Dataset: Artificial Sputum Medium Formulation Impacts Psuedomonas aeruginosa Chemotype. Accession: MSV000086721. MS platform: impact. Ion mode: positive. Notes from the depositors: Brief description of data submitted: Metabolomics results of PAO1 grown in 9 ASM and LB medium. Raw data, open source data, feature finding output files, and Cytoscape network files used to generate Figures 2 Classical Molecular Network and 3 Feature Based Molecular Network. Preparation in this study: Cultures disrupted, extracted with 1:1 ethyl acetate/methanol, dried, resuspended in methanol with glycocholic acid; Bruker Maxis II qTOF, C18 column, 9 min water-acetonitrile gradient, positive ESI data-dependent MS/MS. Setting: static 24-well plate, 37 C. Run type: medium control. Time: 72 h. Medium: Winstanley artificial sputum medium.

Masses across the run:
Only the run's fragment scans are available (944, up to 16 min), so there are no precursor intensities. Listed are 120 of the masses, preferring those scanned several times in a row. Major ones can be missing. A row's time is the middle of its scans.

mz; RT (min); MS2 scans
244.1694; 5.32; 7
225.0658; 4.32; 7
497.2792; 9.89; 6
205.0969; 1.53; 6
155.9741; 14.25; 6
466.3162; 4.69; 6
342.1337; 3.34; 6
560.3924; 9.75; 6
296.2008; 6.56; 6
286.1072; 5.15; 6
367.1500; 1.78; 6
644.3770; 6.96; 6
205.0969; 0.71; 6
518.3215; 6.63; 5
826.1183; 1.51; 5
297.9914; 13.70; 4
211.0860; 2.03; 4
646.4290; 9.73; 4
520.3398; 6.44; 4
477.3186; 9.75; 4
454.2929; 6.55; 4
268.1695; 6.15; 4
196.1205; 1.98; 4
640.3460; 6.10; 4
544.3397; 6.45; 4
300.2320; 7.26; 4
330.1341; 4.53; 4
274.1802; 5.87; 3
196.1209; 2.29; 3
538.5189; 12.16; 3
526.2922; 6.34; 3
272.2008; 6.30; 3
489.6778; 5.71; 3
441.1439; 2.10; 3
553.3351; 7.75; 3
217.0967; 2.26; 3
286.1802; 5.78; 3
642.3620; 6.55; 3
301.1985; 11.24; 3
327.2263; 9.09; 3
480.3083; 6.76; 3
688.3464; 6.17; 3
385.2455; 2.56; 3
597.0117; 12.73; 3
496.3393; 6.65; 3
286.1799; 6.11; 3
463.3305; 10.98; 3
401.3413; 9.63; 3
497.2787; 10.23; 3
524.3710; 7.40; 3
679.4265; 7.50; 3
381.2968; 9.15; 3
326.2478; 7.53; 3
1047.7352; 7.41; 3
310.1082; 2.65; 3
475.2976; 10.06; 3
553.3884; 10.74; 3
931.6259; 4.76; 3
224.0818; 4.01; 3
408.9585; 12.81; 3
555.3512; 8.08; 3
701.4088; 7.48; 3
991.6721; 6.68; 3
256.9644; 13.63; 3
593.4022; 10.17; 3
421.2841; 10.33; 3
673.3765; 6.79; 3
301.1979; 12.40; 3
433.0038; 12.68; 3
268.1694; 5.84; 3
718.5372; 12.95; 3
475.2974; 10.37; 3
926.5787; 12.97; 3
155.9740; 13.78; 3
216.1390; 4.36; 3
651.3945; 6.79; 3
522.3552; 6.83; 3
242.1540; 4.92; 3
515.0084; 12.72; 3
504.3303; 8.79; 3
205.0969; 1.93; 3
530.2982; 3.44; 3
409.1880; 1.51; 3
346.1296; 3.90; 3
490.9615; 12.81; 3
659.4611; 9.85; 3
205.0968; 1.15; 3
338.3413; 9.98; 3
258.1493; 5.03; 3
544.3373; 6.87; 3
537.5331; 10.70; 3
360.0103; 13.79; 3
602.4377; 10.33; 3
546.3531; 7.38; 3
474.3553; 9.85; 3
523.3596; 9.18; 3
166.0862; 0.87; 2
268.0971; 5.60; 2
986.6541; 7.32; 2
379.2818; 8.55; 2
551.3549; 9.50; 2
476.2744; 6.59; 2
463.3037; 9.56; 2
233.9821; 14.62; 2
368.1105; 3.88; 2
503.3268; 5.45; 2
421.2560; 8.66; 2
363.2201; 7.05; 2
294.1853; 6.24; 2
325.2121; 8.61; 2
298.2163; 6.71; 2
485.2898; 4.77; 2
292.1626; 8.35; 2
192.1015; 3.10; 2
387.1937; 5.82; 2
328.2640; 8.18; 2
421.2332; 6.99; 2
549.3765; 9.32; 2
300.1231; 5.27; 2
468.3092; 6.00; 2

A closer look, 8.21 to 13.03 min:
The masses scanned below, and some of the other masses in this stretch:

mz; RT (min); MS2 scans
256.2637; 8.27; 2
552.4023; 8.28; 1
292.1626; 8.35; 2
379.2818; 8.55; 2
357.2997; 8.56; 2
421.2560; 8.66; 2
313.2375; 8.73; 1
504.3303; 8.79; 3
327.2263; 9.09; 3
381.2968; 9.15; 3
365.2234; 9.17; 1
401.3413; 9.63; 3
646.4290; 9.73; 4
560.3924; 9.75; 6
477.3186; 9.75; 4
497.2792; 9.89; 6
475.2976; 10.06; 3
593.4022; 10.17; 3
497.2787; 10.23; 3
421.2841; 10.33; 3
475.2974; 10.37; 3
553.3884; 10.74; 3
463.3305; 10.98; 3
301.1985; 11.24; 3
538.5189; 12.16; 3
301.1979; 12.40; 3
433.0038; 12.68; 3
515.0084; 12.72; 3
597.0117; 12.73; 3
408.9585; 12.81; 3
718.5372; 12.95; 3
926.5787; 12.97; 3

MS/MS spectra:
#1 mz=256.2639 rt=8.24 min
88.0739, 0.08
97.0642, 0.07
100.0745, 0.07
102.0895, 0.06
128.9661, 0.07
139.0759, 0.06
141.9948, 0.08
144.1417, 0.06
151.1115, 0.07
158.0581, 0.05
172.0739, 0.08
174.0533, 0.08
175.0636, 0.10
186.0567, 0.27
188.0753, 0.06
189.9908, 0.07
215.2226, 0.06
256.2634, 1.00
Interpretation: Composition C16H34NO+; not identified further. This scan alone may not settle the call.

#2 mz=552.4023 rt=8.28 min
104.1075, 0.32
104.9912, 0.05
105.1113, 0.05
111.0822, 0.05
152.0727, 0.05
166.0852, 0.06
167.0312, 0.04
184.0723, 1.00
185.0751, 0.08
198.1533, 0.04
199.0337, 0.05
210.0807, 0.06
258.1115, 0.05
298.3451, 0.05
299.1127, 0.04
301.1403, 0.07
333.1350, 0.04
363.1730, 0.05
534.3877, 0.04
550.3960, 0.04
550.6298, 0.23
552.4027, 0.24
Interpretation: lysophosphatidylcholine; LPC 20:0; C28H58NO7P; [M+H]+. The spectrum gives chain length, not branching or attachment site.
Peak formulas, by exact mass:
- 552.4027: C28H59NO7P+ precursor
- 301.1403: C11H26O7P+
- 298.3451: C20H44N+
- 184.0723: C5H15NO4P+
- 166.0852: C9H12NO2+
- 104.1075: C5H14NO+

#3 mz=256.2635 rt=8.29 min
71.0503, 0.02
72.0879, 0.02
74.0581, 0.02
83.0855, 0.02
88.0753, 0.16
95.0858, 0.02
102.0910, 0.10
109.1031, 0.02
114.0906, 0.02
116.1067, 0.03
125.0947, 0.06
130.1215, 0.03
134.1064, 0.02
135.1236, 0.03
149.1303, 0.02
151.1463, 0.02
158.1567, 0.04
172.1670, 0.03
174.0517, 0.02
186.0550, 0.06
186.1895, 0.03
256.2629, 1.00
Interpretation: Ion C16H34NO+, likely [M+H]+ of C16H33NO; structure open. (p = 0.91).
Peak formulas, by exact mass:
- 256.2629: C16H34NO+ precursor
- 130.1215: C7H16NO+
- 116.1067: C6H14NO+
- 114.0906: C6H12NO+
- 102.0910: C5H12NO+
- 95.0858: C7H11+
- 88.0753: C4H10NO+
- 83.0855: C6H11+

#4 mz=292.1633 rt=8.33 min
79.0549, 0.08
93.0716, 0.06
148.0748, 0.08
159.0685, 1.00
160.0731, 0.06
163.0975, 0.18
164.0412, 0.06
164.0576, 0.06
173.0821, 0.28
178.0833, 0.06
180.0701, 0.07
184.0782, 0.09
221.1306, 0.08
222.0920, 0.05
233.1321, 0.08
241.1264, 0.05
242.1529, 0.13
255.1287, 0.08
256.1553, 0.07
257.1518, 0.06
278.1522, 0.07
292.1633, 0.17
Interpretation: No confident formula. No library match.

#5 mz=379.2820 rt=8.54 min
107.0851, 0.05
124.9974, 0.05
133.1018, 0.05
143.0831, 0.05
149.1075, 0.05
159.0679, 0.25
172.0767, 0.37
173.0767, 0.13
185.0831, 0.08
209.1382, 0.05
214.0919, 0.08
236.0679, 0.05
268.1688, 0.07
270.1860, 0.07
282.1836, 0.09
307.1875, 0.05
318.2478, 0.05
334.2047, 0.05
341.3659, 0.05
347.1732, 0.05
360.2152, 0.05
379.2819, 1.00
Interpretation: Composition C21H40NaO4+; not identified further. Another ion of the same compound would help confirm this.

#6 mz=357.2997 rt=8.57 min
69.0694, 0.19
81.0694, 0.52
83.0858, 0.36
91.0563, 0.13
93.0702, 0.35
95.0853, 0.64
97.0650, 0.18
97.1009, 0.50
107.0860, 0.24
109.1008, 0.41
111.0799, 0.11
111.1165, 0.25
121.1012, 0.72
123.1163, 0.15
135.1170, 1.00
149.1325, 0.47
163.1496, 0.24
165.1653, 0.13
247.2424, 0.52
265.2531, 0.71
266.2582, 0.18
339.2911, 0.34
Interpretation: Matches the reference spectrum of MG 18:1: C21H40O4, ion [M+H]+. Double-bond position and branching are not determined.
Peak formulas, by exact mass:
- 247.2424: C18H31+
- 149.1325: C11H17+
- 135.1170: C10H15+
- 123.1163: C9H15+
- 121.1012: C9H13+
- 111.1165: C8H15+
- 111.0799: C7H11O+
- 109.1008: C8H13+
- 107.0860: C8H11+
- 97.1009: C7H13+
- 97.0650: C6H9O+
- 95.0853: C7H11+
- 93.0702: C7H9+
- 83.0858: C6H11+
- 81.0694: C6H9+

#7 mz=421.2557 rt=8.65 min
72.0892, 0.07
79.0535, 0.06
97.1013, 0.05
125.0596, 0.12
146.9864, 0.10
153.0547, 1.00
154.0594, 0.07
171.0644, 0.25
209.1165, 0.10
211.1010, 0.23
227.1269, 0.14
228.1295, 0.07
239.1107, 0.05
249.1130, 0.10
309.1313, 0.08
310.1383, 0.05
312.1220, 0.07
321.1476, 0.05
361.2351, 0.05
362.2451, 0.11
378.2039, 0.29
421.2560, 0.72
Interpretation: By mass alone: 153.0547 C8H9O3+, 125.0596 C7H9O2+, 79.0535 C6H7+. No confident formula. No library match.

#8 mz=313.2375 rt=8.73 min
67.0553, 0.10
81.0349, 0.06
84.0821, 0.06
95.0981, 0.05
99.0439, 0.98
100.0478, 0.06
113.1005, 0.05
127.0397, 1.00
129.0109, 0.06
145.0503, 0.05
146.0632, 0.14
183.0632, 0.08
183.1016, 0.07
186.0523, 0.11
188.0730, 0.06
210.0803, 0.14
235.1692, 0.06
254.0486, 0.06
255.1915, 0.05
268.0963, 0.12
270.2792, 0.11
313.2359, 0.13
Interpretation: By mass alone: 145.0503 C7H5N4+, 99.0439 C5H7O2+. No confident formula. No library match.

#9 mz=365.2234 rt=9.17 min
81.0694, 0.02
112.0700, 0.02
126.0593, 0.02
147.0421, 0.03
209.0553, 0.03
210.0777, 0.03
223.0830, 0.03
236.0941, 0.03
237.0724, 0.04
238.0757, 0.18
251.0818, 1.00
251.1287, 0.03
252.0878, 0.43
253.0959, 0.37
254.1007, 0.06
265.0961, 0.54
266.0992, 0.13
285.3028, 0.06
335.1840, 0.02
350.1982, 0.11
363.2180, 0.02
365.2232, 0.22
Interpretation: Ion C23H29N2O2+, likely [M+H]+ of C23H28N2O2; structure open. (p = 0.96).
Peak formulas, by exact mass:
- 350.1982: C22H26N2O2+•
- 265.0961: C16H13N2O2+
- 253.0959: C15H13N2O2+
- 251.0818: C15H11N2O2+
Candidates for C23H28N2O2 [M+H]+, with the chance of each:
- 1-(methylamino)-4-(octylamino)anthracene-9,10-dione, CCCCCCCCNc1ccc(NC)c2c1C(=O)c1ccccc1C2=O (47%)
- 1-(2-ethylhexylamino)-4-(methylamino)anthracene-9,10-dione, CCCCC(CC)CNc1ccc(NC)c2c1C(=O)c1ccccc1C2=O (18%)
- other (35%)

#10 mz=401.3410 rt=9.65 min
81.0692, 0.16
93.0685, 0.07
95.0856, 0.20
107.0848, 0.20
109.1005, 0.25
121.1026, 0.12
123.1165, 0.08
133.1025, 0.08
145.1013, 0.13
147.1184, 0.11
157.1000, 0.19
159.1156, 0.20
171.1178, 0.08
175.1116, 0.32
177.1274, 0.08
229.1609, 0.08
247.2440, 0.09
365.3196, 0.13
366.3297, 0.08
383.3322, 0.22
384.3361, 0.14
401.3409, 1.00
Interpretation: Composition C27H45O2+; not identified further. (p = 1.00). Likely class: Steroids and steroid derivatives.
Peak formulas, by exact mass:
- 401.3409: C27H45O2+ precursor
- 365.3196: C27H41+ (loss of 2 H2O)
- 177.1274: C12H17O+
- 175.1116: C12H15O+
- 159.1156: C12H15+
- 157.1000: C12H13+
- 145.1013: C11H13+
- 123.1165: C9H15+
- 109.1005: C8H13+
- 107.0848: C8H11+
- 95.0856: C7H11+
- 81.0692: C6H9+
Candidates for C27H44O2 [M+H]+, with the chance of each:
- alfacalcidol, C=C1C(=CC=C2CCCC3(C)C2CCC3C(C)CCCC(C)C)CC(O)CC1O (27%)
- 7-Oxocholesterol, CC(C)CCCC(C)C1CCC2C3C(=O)C=C4CC(O)CCC4(C)C3CCC12C (9%)
- Colestolone, CC(C)CCCC(C)C1CC(=O)C2=C3CCC4CC(O)CCC4(C)C3CCC21C (5%)
- Calcidiol, C=C1CCC(O)CC1=CC=C1CCCC2(C)C1CCC2C(C)CCCC(C)(C)O (3%)
- other (56%)

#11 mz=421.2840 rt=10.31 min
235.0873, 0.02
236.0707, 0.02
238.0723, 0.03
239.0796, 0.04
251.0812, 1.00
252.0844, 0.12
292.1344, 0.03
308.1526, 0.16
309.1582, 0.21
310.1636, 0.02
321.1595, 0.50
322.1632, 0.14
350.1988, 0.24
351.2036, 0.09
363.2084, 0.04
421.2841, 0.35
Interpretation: Ion C27H37N2O2+, likely [M+H]+ of C27H36N2O2; structure open. (p = 0.99).
Peak formulas, by exact mass:
- 421.2841: C27H37N2O2+ precursor
- 350.1988: C22H26N2O2+•
- 321.1595: C20H21N2O2+
- 309.1582: C19H21N2O2+
- 251.0812: C15H11N2O2+
Candidates for C27H36N2O2 [M+H]+, with the chance of each:
- 1-(2-ethylhexylamino)-4-(pentylamino)anthracene-9,10-dione, CCCCCNc1ccc(NCC(CC)CCCC)c2c1C(=O)c1ccccc1C2=O (10%)
- CCCCCCCCNc1ccc(NCCCCC)c2c1C(=O)c1ccccc1C2=O (in silico) (9%)
- CCCCC(CC)CNc1ccc(NCCC(C)C)c2c1C(=O)c1ccccc1C2=O (9%)
- other (72%)

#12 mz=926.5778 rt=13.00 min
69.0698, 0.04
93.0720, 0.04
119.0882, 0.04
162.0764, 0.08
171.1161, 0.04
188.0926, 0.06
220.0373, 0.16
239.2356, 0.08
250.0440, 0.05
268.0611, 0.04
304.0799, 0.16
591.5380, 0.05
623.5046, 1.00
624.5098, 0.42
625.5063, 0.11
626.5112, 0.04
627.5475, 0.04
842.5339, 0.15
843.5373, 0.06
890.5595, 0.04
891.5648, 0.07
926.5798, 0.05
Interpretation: [M+H]+ of C49H84NO13P; a weak lead is CCC=CCC=CCC=CCC=CCC=CCC=CCCC(=O)OC(COC(=O)CCCCCCCCCCCCCCC)COP(=O)(O)OCCNCC1(O)OCC(O)C(O)C1O or something close to it. (p = 0.53). Likely class: Glycerophospholipids.
Peak formulas, by exact mass:
- 926.5798: C49H85NO13P+ precursor
- 842.5339: C48H77NO9P+
- 623.5046: C37H70NO4P+•
- 304.0799: C15H14NO6+
- 239.2356: C16H31O+
- 220.0373: C7H11NO5P+
- 171.1161: C13H15+
- 162.0764: C6H12NO4+

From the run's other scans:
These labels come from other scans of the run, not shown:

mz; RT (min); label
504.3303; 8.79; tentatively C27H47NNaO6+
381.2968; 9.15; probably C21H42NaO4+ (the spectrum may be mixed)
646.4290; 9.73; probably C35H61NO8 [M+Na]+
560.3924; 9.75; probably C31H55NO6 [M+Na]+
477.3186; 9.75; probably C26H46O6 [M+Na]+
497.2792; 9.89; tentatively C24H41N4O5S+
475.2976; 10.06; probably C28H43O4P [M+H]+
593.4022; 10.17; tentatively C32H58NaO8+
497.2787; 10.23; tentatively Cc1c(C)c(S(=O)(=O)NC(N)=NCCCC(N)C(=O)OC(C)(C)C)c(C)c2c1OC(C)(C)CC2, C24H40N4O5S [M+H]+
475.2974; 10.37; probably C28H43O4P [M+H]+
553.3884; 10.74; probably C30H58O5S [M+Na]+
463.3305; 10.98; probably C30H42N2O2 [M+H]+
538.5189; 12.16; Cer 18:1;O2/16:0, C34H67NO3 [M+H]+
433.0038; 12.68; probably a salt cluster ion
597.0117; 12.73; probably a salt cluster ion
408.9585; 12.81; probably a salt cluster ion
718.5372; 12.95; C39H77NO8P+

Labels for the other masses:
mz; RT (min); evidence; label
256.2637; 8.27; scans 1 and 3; probably C16H33NO [M+H]+
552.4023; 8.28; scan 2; LPC 20:0, C28H58NO7P [M+H]+
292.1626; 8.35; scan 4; unassigned
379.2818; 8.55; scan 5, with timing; probably [M+Na]+ of the molecule that gives 357.2997 (putatively MG 18:1)
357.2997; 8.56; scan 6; putatively MG 18:1, C21H40O4 [M+H]+
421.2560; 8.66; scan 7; unassigned
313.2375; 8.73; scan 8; unassigned
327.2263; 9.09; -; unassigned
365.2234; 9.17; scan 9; probably C23H28N2O2 [M+H]+
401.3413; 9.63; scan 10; C27H45O2+
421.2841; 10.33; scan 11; probably C27H36N2O2 [M+H]+
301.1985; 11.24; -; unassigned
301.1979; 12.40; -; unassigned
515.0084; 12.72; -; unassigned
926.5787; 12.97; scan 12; tentatively CCC=CCC=CCC=CCC=CCC=CCC=CCCC(=O)OC(COC(=O)CCCCCCCCCCCCCCC)COP(=O)(O)OCCNCC1(O)OCC(O)C(O)C1O or an isomer, C49H84NO13P [M+H]+

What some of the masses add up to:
- At 8.56 min, 2 masses probably come from one molecule, putatively MG 18:1 (C21H40O4): 357.2997 [M+H]+ and 379.2818 [M+Na]+.